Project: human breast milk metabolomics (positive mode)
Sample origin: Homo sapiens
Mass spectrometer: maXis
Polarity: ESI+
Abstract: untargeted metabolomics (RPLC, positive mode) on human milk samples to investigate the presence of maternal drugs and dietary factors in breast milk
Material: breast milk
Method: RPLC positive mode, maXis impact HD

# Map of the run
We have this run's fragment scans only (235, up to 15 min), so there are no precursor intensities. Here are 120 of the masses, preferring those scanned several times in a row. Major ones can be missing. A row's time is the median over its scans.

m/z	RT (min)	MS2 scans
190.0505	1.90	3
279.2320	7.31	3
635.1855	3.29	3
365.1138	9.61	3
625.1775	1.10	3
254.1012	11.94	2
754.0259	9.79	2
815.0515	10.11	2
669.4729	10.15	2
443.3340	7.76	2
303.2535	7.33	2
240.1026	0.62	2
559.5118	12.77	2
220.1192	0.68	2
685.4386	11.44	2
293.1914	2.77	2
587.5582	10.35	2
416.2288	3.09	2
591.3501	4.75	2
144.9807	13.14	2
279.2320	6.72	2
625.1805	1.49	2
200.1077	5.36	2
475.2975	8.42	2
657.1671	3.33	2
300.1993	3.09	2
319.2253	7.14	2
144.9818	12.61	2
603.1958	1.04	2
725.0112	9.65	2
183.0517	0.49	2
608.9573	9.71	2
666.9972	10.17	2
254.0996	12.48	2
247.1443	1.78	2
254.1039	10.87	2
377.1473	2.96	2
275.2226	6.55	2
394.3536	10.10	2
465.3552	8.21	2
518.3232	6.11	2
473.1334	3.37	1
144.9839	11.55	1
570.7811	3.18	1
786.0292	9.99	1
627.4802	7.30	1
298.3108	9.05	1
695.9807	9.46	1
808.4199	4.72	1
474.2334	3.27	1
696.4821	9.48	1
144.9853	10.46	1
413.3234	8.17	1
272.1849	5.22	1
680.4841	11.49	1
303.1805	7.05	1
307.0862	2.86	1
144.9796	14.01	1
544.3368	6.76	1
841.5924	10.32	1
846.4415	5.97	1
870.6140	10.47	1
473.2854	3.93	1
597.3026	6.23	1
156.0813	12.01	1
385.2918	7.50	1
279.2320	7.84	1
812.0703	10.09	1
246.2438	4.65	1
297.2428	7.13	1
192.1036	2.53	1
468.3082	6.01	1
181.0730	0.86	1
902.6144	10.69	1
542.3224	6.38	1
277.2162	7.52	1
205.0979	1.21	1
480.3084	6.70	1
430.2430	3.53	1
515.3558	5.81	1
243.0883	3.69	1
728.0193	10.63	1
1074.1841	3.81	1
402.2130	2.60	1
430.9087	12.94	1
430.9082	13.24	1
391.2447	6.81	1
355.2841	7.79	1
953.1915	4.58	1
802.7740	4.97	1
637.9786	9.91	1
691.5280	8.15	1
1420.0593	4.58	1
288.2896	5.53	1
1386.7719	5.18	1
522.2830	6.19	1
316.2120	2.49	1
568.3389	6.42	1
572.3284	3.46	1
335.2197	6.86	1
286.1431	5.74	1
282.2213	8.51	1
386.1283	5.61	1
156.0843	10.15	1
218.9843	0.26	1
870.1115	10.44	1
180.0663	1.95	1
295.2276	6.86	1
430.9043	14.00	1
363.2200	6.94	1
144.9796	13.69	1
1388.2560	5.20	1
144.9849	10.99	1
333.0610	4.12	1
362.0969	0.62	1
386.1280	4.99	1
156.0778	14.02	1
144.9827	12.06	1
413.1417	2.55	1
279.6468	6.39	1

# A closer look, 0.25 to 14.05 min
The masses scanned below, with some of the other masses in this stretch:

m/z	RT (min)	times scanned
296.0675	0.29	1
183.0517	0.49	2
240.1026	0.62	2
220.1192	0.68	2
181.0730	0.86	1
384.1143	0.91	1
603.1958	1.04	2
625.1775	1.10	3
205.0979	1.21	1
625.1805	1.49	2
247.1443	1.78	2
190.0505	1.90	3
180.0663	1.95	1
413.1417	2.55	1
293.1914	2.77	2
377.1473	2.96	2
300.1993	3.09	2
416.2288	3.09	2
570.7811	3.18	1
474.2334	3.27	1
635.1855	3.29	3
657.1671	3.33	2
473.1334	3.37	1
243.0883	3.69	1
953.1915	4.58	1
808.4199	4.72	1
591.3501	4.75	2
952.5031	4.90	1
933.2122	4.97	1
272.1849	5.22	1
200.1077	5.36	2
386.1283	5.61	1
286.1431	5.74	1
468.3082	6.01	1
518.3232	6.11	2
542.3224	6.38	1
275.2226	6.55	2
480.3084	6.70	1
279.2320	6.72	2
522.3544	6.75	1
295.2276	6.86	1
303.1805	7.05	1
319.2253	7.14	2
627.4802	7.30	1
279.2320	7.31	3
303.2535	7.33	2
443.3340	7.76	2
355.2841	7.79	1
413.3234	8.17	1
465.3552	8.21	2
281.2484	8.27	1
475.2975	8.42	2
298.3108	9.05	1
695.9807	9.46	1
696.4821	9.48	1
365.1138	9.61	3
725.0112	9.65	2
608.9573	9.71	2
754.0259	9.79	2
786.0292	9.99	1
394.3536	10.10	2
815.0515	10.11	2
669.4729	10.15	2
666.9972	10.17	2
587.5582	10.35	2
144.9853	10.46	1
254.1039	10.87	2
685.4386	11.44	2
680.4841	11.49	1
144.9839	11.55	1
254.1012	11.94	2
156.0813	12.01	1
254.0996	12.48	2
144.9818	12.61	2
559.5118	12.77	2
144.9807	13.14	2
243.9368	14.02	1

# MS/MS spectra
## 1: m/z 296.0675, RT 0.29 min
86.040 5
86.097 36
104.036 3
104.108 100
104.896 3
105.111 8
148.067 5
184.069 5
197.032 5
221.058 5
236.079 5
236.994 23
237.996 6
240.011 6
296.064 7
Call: Glycero-3-phosphocholine, C[N+](C)(C)CCOP(=O)([O-])OCC(O)CO; C8H20NO6P, [M+K]+. No standard was run.
Assigned peaks:
- 296.064 C8H20KNO6P+ (precursor)
- 236.994 C5H11KO6P+ (*CCOP(=O)([O-])OCC(O)CO)
- 221.058 C8H14O5P+
- 104.108 C5H14NO+ choline
- 86.097 C5H12N+
Candidates for C8H20NO6P [M+K]+, with the chance of each:
- 93% Glycero-3-phosphocholine, C[N+](C)(C)CCOP(=O)([O-])OCC(O)CO
- 7% other

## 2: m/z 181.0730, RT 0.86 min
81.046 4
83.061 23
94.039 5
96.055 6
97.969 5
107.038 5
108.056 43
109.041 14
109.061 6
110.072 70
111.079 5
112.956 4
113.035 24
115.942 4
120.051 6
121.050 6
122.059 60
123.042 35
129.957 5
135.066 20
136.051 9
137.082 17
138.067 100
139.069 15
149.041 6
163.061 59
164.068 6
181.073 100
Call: Level 3: C7H8N4O2 | [M+H]+ | Theobromine or isomer | Cn1cnc2c1c(=O)[nH]c(=O)n2C.
Assigned peaks:
- 181.073 C7H9N4O2+ (precursor)
- 163.061 C7H7N4O+ (H2O lost)
- 138.067 C6H8N3O+ (HNCO lost)
- 137.082 C6H9N4+ (CO2 lost)
- 135.066 C6H7N4+ (CH2O2 lost)
- 113.035 C4H5N2O2+ (C3H4N2 lost)
- 110.072 C5H8N3+ (C2HNO2 lost)
- 108.056 C5H6N3+ (C2H3NO2 lost)
- 96.055 C4H6N3+ (C3H3NO2 lost)
- 83.061 C4H7N2+ (C3H2N2O2 lost)

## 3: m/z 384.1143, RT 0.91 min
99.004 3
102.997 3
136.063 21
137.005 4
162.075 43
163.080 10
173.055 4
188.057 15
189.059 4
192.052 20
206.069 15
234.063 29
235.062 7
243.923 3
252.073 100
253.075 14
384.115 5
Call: Level 3: C14H17N5O8 | [M+H]+ | S-N6-succinyladenosine or isomer | C1(O)C(O)C(CO)OC1n1cnc2c(NC(CC(=O)O)C(=O)O)ncnc21.
Assigned peaks:
- 384.115 C14H18N5O8+ (precursor)
- 252.073 C9H10N5O4+
- 206.069 C8H8N5O2+
- 136.063 C5H6N5+

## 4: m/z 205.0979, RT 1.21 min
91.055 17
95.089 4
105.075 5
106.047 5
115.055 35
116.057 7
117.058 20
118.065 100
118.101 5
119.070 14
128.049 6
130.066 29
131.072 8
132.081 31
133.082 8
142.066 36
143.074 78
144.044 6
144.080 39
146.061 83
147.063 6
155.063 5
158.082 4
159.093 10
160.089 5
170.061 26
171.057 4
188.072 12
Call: [M+H]+, C11H12N2O2, NC(Cc1c[nH]c2ccccc12)C(=O)O, Tryptophan [level 2].
Assigned peaks:
- 188.072 C11H10NO2+ (NH3 lost)
- 170.061 C11H8NO+ (H2O + NH3 lost)
- 159.093 C10H11N2+ tryptophan immonium
- 146.061 C9H8NO+ (C2H5NO lost)
- 144.080 C10H10N+ (CH3NO2 lost)
- 142.066 C10H8N+ (CH5NO2 lost)
- 132.081 C9H10N+ (*Cc1c[nH]c2ccccc12)
- 130.066 C9H8N+ indolylmethyl (quinolinium)
- 118.065 C8H8N+ (*c1c[nH]c2ccccc12)
- 115.055 C9H7+ (C2H6N2O2 lost)
- 91.055 C7H7+

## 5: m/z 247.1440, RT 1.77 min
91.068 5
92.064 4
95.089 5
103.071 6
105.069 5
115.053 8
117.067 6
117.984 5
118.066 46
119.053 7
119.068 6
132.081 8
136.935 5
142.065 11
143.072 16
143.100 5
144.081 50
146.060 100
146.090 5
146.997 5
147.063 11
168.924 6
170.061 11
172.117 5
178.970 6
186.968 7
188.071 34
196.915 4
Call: The ion is C14H19N2O2+. Class: Carboxylic acids and derivatives.
Assigned peaks:
- 188.071 C11H10NO2+ (C3H9N lost)
- 170.061 C11H8NO+
- 146.060 C9H8NO+
- 144.081 C10H10N+
- 142.065 C10H8N+
- 132.081 C9H10N+
- 118.066 C8H8N+
- 117.067 C4H9N2O2+
- 115.053 C9H7+
- 105.069 C8H9+

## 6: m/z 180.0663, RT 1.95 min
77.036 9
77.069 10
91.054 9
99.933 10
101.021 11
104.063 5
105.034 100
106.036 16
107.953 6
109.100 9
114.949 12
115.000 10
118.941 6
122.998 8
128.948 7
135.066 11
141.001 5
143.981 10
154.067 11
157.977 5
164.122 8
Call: The ion is C9H10NO3+.
Assigned peaks:
- 105.034 C7H5O+ (C2H5NO2 lost)
- 91.054 C7H7+ (C2H3NO3 lost)

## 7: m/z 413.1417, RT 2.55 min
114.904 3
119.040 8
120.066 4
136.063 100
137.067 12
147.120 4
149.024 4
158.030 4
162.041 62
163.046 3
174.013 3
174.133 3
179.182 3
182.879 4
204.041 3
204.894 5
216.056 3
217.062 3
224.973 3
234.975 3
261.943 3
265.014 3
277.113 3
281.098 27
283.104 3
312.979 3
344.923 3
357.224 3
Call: Level 3: C15H20N6O8 | [M+H]+ | N6-Threonylcarbamoyladenosine or isomer | CC(O)C(NC(=O)Nc1ncnc2c1ncn2C1OC(CO)C(O)C1O)C(=O)O.
Assigned peaks:
- 136.063 C5H6N5+
- 120.066 C4H10NO3+

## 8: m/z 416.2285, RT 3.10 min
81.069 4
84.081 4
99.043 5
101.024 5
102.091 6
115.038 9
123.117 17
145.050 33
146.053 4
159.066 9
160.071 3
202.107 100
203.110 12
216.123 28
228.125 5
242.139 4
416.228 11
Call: Likely formula C20H33NO8 ([M+H]+, ion C20H34NO8+).
Assigned peaks:
- 416.228 C20H34NO8+ (precursor)
- 228.125 C11H18NO4+
- 216.123 C10H18NO4+
- 202.107 C9H16NO4+
- 159.066 C7H11O4+
- 145.050 C6H9O4+
- 123.117 C9H15+
- 115.038 C5H7O3+
- 102.091 C5H12NO+
- 101.024 C4H5O3+
- 99.043 C5H7O2+
- 84.081 C5H10N+
Candidates for C20H33NO8 [M+H]+, with the chance of each:
- 21% COC(=O)CCC(=O)OC1CC(C)(C)N(CCOC(=O)CCC(=O)O)C(C)(C)C1 (in silico)
- 79% other

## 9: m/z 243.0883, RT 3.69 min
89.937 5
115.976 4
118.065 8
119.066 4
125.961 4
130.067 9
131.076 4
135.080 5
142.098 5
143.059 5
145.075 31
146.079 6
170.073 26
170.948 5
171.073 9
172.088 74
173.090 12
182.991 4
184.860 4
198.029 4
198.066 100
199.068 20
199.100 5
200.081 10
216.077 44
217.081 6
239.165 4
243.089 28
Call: [M+H]+ of C12H10N4O2. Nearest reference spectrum lumichrome, c12nc(O)nc(O)c1nc1cc(C)c(C)cc1n2; the fit is partial, so an isomer is as likely.
Assigned peaks:
- 243.089 C12H11N4O2+ (precursor)
- 216.077 C11H10N3O2+ (HCN lost)
- 200.081 C11H10N3O+ (HNCO lost)
- 198.066 C11H8N3O+ (CH3NO lost)
- 172.088 C10H10N3+ (C2HNO2 lost)
- 170.073 C10H8N3+ (C2H3NO2 lost)
- 145.075 C9H9N2+ (C3H2N2O2 lost)
- 130.067 C9H8N+
- 118.065 C8H8N+

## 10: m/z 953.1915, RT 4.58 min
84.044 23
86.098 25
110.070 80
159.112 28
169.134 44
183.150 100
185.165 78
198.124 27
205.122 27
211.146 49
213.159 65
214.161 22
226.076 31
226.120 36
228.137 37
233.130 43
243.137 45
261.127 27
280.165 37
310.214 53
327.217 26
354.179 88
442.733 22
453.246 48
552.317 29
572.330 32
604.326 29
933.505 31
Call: Small ions: 86.098 C5H12N+. Formula: undetermined. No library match.

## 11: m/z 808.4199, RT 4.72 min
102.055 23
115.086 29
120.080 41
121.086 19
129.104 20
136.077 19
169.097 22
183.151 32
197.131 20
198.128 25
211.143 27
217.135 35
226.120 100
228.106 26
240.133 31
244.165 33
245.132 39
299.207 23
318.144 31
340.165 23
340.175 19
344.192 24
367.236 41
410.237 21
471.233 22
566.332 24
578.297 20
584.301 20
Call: Small ions: 129.104 C6H13N2O+, 115.086 C5H11N2O+, 102.055 C4H8NO2+. Formula: undetermined. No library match.

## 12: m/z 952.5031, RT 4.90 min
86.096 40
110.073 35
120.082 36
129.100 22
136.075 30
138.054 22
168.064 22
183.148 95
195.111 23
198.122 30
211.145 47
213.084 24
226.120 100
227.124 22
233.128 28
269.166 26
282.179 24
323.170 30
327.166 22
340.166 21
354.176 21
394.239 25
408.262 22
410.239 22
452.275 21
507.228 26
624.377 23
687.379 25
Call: Small ions: 86.096 C5H12N+. Formula: undetermined. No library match.

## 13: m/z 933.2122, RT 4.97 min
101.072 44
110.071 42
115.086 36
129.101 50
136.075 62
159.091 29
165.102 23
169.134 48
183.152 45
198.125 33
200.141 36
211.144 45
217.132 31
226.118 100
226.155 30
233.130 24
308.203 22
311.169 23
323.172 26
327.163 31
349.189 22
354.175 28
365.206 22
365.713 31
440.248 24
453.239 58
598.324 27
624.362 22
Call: Small ions: 115.086 C5H11N2O+, 101.072 C4H9N2O+. Formula: undetermined. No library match.

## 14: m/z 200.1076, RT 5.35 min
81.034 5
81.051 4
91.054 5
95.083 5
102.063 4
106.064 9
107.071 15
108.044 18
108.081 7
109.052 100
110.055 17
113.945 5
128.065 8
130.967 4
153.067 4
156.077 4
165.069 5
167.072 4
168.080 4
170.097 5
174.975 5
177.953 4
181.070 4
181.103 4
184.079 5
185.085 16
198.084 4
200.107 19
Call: Likely formula C13H13NO ([M+H]+, ion C13H14NO+).
Assigned peaks:
- 200.107 C13H14NO+ (precursor)
- 170.097 C12H12N+ (CH2O lost)
- 165.069 C13H9+ (H2O + NH3 lost)
- 108.081 C7H10N+ (C6H4O lost)
- 108.044 C6H6NO+ (C7H8 lost)
- 106.064 C7H8N+ (C6H6O lost)
- 91.054 C7H7+
- 81.034 C5H5O+

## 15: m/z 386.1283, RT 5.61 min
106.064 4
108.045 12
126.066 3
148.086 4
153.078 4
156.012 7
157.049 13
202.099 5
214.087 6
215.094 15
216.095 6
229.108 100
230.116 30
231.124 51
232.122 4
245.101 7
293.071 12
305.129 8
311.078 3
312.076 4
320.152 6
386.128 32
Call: Likely formula C18H19N5O3S ([M+H]+, ion C18H20N5O3S+).
Assigned peaks:
- 386.128 C18H20N5O3S+ (precursor)
- 320.152 C18H18N5O+ (H2O2S lost)
- 293.071 C12H13N4O3S+ (C6H7N lost)
- 231.124 C12H15N4O+
- 229.108 C12H13N4O+
- 215.094 C11H11N4O+
- 214.087 C13H12NO2+
- 156.012 C6H6NO2S+
- 153.078 C6H9N4O+
- 108.045 C6H6NO+
- 106.064 C7H8N+
Candidates for C18H19N5O3S [M+H]+, with the chance of each:
- 11% Nc1ccc(S(=O)(=O)Nc2nc3ccccc3nc2N2CCOCC2)cc1
- 89% other

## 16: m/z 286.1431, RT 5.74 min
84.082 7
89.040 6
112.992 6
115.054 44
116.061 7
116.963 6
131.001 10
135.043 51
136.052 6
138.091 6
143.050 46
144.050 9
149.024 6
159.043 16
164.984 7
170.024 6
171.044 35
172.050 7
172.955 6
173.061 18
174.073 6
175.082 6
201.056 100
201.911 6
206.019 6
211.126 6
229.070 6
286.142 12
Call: The ion is C17H20NO3+. Class: Benzodioxoles.
Assigned peaks:
- 286.142 C17H20NO3+ (precursor)
- 201.056 C12H9O3+ (C5H11N lost)
- 173.061 C11H9O2+
- 171.044 C11H7O2+
- 159.043 C10H7O2+
- 149.024 C8H5O3+
- 143.050 C10H7O+
- 138.091 C8H12NO+
- 115.054 C9H7+
- 89.040 C7H5+
- 84.082 C5H10N+

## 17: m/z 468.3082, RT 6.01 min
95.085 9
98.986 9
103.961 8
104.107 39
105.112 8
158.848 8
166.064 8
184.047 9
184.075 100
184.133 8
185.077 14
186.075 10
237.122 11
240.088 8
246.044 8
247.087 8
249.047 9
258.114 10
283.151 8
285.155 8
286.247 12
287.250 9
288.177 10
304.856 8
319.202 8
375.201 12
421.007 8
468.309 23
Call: Fragments are those of a lysophosphatidylcholine. Mass fits LPC 14:0, C22H46NO7P, as [M+H]+. Branching and the place of the chain on the backbone are not determined.
Assigned peaks:
- 468.309 C22H47NO7P+ (precursor)
- 319.202 C16H32O4P+
- 186.075 C8H12NO4+
- 184.133 C10H18NO2+
- 104.107 C5H14NO+
- 98.986 H4O4P+
- 95.085 C7H11+

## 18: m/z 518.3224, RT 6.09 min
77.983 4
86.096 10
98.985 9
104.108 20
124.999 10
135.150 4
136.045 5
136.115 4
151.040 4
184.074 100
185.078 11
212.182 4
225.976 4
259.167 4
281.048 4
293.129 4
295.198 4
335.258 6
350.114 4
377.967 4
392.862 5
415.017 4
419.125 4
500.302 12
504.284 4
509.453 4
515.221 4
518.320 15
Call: Lipid: LPC 18:3 (C26H48NO7P, [M+H]+). Double-bond position and branching are not determined.
Assigned peaks:
- 518.320 C26H49NO7P+ (precursor)
- 335.258 C21H35O3+
- 184.074 C5H15NO4P+
- 151.040 C8H7O3+
- 124.999 C2H6O4P+
- 104.108 C5H14NO+
- 98.985 H4O4P+
- 86.096 C5H12N+

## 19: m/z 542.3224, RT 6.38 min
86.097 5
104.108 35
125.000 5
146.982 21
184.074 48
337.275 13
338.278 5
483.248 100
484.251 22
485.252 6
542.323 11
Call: Likely formula C26H50NO7P ([M+Na]+, ion C26H50NNaO7P+).
Assigned peaks:
- 542.323 C26H50NNaO7P+ (precursor)
- 483.248 C23H41NaO7P+ (C3H9N lost)
- 146.982 C2H5NaO4P+
- 104.108 C5H14NO+
- 86.097 C5H12N+

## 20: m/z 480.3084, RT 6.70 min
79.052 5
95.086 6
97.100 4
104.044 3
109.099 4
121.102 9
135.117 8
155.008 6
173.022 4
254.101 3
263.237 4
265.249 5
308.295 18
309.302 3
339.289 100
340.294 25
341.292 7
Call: Level 3: LPE 18:1 | C23H46NO7P | [M+H]+.
Assigned peaks:
- 339.289 C21H39O3+
- 308.295 C20H38NO+
- 135.117 C10H15+
- 121.102 C9H13+
- 97.100 C7H13+
- 95.086 C7H11+

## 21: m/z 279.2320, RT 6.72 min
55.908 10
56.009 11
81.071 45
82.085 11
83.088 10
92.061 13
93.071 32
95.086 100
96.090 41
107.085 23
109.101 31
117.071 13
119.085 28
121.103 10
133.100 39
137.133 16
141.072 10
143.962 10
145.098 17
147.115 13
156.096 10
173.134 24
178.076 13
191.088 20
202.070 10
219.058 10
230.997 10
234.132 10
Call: The ion is C18H31O2+.
Assigned peaks:
- 137.133 C10H17+
- 133.100 C10H13+
- 119.085 C9H11+
- 117.071 C9H9+
- 109.101 C8H13+
- 107.085 C8H11+
- 95.086 C7H11+
- 93.071 C7H9+
- 81.071 C6H9+

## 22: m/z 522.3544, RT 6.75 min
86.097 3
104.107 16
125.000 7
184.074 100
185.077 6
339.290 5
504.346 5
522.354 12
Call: Fragments are those of a lysophosphatidylcholine. Mass fits LPC 18:1, C26H52NO7P, as [M+H]+.
Assigned peaks:
- 522.354 C26H53NO7P+ (precursor)
- 504.346 C26H51NO6P+ (H2O lost)
- 339.290 C21H39O3+
- 125.000 C2H6O4P+
- 104.107 C5H14NO+

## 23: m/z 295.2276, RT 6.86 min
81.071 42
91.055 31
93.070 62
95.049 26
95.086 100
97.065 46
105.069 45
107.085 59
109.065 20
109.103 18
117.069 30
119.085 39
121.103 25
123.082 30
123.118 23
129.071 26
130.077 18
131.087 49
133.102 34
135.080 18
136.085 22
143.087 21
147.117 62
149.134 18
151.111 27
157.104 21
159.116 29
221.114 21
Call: The ion is C18H31O3+.
Assigned peaks:
- 159.116 C12H15+
- 151.111 C10H15O+
- 149.134 C11H17+
- 147.117 C11H15+
- 143.087 C11H11+
- 135.080 C9H11O+
- 133.102 C10H13+
- 131.087 C10H11+
- 129.071 C10H9+
- 123.118 C9H15+
- 123.082 C8H11O+
- 121.103 C9H13+
- 119.085 C9H11+
- 117.069 C9H9+
- 109.065 C7H9O+
- 107.085 C8H11+
- 105.069 C8H9+
- 97.065 C6H9O+
- 95.086 C7H11+
- 95.049 C6H7O+
- 93.070 C7H9+
- 91.055 C7H7+
- 81.071 C6H9+

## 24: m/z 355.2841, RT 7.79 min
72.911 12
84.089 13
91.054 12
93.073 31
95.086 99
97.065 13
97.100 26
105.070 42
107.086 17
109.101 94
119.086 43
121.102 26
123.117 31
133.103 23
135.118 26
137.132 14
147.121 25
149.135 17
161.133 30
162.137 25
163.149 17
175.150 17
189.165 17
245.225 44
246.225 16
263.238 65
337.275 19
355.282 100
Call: Likely formula C21H38O4 ([M+H]+, ion C21H39O4+).
Assigned peaks:
- 355.282 C21H39O4+ (precursor)
- 337.275 C21H37O3+ (H2O lost)
- 263.238 C18H31O+ (C3H8O3 lost)
- 245.225 C18H29+
- 189.165 C14H21+
- 175.150 C13H19+
- 163.149 C12H19+
- 161.133 C12H17+
- 137.132 C10H17+
- 135.118 C10H15+
- 133.103 C10H13+
- 123.117 C9H15+
- 121.102 C9H13+
- 119.086 C9H11+
- 109.101 C8H13+
- 107.086 C8H11+
- 105.070 C8H9+
- 97.100 C7H13+
- 97.065 C6H9O+
- 95.086 C7H11+
- 91.054 C7H7+

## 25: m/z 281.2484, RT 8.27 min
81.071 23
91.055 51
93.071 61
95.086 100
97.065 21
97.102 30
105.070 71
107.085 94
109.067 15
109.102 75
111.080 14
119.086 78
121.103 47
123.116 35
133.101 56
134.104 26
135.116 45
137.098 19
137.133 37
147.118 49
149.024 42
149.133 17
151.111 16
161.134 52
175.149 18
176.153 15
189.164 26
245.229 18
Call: Best ion formula, uncertain: C18H33O2+.
Assigned peaks:
- 245.229 C18H29+ (2 H2O lost)
- 151.111 C10H15O+
- 149.133 C11H17+
- 147.118 C11H15+
- 137.133 C10H17+
- 137.098 C9H13O+
- 135.116 C10H15+
- 133.101 C10H13+
- 123.116 C9H15+
- 121.103 C9H13+
- 119.086 C9H11+
- 111.080 C7H11O+
- 109.102 C8H13+
- 109.067 C7H9O+
- 107.085 C8H11+
- 105.070 C8H9+
- 97.102 C7H13+
- 97.065 C6H9O+
- 95.086 C7H11+
- 93.071 C7H9+
- 91.055 C7H7+
- 81.071 C6H9+

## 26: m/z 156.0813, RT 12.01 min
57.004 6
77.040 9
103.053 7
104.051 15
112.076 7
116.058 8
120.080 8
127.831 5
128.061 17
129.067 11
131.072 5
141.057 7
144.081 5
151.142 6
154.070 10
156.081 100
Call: Likely formula C11H9N ([M+H]+, ion C11H10N+).
Assigned peaks:
- 156.081 C11H10N+ (precursor)
- 104.051 C7H6N+ (C4H4 lost)
- 103.053 C8H7+ (C3H3N lost)
- 77.040 C6H5+ (C5H5N lost)
Candidates for C11H9N [M+H]+, with the chance of each:
- 39% 4-phenylpyridine, c1ccc(-c2ccncc2)cc1
- 61% other

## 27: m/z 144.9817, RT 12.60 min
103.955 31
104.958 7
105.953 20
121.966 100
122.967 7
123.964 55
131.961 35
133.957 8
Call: Reads as inorganic or metal-containing ion.

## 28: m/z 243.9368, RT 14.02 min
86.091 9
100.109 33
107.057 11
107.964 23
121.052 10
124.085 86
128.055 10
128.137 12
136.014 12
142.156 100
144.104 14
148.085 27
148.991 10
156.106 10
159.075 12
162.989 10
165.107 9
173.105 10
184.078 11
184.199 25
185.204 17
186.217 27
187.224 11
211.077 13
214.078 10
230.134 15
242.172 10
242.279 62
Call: Formula: undetermined. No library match.

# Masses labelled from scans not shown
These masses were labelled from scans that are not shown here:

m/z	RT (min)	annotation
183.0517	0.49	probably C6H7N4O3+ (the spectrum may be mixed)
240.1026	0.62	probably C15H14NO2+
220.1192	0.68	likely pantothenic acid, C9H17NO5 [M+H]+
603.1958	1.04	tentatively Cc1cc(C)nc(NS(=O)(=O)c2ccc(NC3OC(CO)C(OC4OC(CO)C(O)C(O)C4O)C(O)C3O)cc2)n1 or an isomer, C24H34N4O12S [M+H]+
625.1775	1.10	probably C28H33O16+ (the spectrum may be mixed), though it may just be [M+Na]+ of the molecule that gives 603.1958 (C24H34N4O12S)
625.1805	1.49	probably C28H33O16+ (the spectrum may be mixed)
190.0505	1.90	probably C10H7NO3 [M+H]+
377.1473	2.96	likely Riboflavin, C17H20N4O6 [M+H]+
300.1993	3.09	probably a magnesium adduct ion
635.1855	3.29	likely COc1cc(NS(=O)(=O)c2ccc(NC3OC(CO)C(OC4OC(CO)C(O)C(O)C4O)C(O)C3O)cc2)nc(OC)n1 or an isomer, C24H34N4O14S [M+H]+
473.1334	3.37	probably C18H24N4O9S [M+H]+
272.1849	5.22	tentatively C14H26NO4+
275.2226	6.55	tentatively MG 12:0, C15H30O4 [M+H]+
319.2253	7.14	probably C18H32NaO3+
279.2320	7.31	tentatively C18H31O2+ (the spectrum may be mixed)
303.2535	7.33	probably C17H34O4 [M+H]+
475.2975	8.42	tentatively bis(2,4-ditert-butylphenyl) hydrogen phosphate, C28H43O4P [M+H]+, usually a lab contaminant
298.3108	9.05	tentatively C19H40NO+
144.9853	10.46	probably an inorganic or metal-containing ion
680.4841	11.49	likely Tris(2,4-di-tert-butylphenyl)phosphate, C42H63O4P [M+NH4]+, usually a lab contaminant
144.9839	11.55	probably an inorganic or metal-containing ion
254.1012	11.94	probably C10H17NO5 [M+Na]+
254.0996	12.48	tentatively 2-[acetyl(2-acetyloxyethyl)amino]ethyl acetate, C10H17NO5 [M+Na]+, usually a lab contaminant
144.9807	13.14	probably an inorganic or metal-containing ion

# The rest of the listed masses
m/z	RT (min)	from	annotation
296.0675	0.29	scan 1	Glycero-3-phosphocholine, C8H20NO6P [M+K]+
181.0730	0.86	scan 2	tentatively Theobromine or an isomer, C7H8N4O2 [M+H]+
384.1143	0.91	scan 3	tentatively S-N6-succinyladenosine or an isomer, C14H17N5O8 [M+H]+
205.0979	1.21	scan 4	putatively Tryptophan, C11H12N2O2 [M+H]+
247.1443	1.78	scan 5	C14H19N2O2+
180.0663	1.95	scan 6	C9H10NO3+
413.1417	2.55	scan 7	tentatively N6-Threonylcarbamoyladenosine or an isomer, C15H20N6O8 [M+H]+
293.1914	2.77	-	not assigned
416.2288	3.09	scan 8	probably C20H33NO8 [M+H]+
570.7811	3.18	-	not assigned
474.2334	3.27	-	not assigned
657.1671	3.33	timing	probably [M+Na]+ of the molecule that gives 635.1855 (C24H34N4O14S)
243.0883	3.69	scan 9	tentatively lumichrome or an isomer, C12H10N4O2 [M+H]+
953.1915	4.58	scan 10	not assigned
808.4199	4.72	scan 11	not assigned
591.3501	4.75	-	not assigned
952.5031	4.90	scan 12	not assigned
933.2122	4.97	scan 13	not assigned
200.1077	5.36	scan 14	probably C13H13NO [M+H]+
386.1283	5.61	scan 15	probably C18H19N5O3S [M+H]+
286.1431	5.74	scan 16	C17H20NO3+
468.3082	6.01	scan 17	LPC 14:0, C22H46NO7P [M+H]+
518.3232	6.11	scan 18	LPC 18:3, C26H48NO7P [M+H]+
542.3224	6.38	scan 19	probably C26H50NO7P [M+Na]+
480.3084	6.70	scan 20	LPE 18:1, C23H46NO7P [M+H]+
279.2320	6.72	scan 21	C18H31O2+
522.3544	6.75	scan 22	LPC 18:1, C26H52NO7P [M+H]+
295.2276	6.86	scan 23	C18H31O3+
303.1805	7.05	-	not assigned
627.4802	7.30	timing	probably [2M+Na]+ of the molecule that gives 303.2535 (C17H34O4)
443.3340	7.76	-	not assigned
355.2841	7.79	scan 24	probably C21H38O4 [M+H]+
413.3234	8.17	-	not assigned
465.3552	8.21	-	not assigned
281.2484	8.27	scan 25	tentatively C18H33O2+
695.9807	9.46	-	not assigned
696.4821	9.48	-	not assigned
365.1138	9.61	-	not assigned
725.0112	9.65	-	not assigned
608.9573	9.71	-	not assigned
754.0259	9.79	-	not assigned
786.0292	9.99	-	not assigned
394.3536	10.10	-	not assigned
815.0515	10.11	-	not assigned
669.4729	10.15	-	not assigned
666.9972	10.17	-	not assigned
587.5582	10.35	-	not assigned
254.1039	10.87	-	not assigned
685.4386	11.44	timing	probably [M+Na]+ of the molecule that gives 680.4841 (likely Tris(2,4-di-tert-butylphenyl)phosphate), usually a lab contaminant
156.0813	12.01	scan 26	probably C11H9N [M+H]+
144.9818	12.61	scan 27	probably an inorganic or metal-containing ion
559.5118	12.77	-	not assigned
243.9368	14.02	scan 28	not assigned

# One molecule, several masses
- At 3.29 min, 2 masses probably come from one molecule, likely COc1cc(NS(=O)(=O)c2ccc(NC3OC(CO)C(OC4OC(CO)C(O)C(O)C4O)C(O)C3O)cc2)nc(OC)n1 or an isomer (C24H34N4O14S): 635.1855 [M+H]+ and 657.1671 [M+Na]+.
- At 7.33 min, 2 masses probably come from one molecule, C17H34O4: 303.2535 [M+H]+ and 627.4802 [2M+Na]+.
- At 11.49 min, 2 masses probably come from one molecule, likely Tris(2,4-di-tert-butylphenyl)phosphate (C42H63O4P), usually a lab contaminant: 680.4841 [M+NH4]+ and 685.4386 [M+Na]+.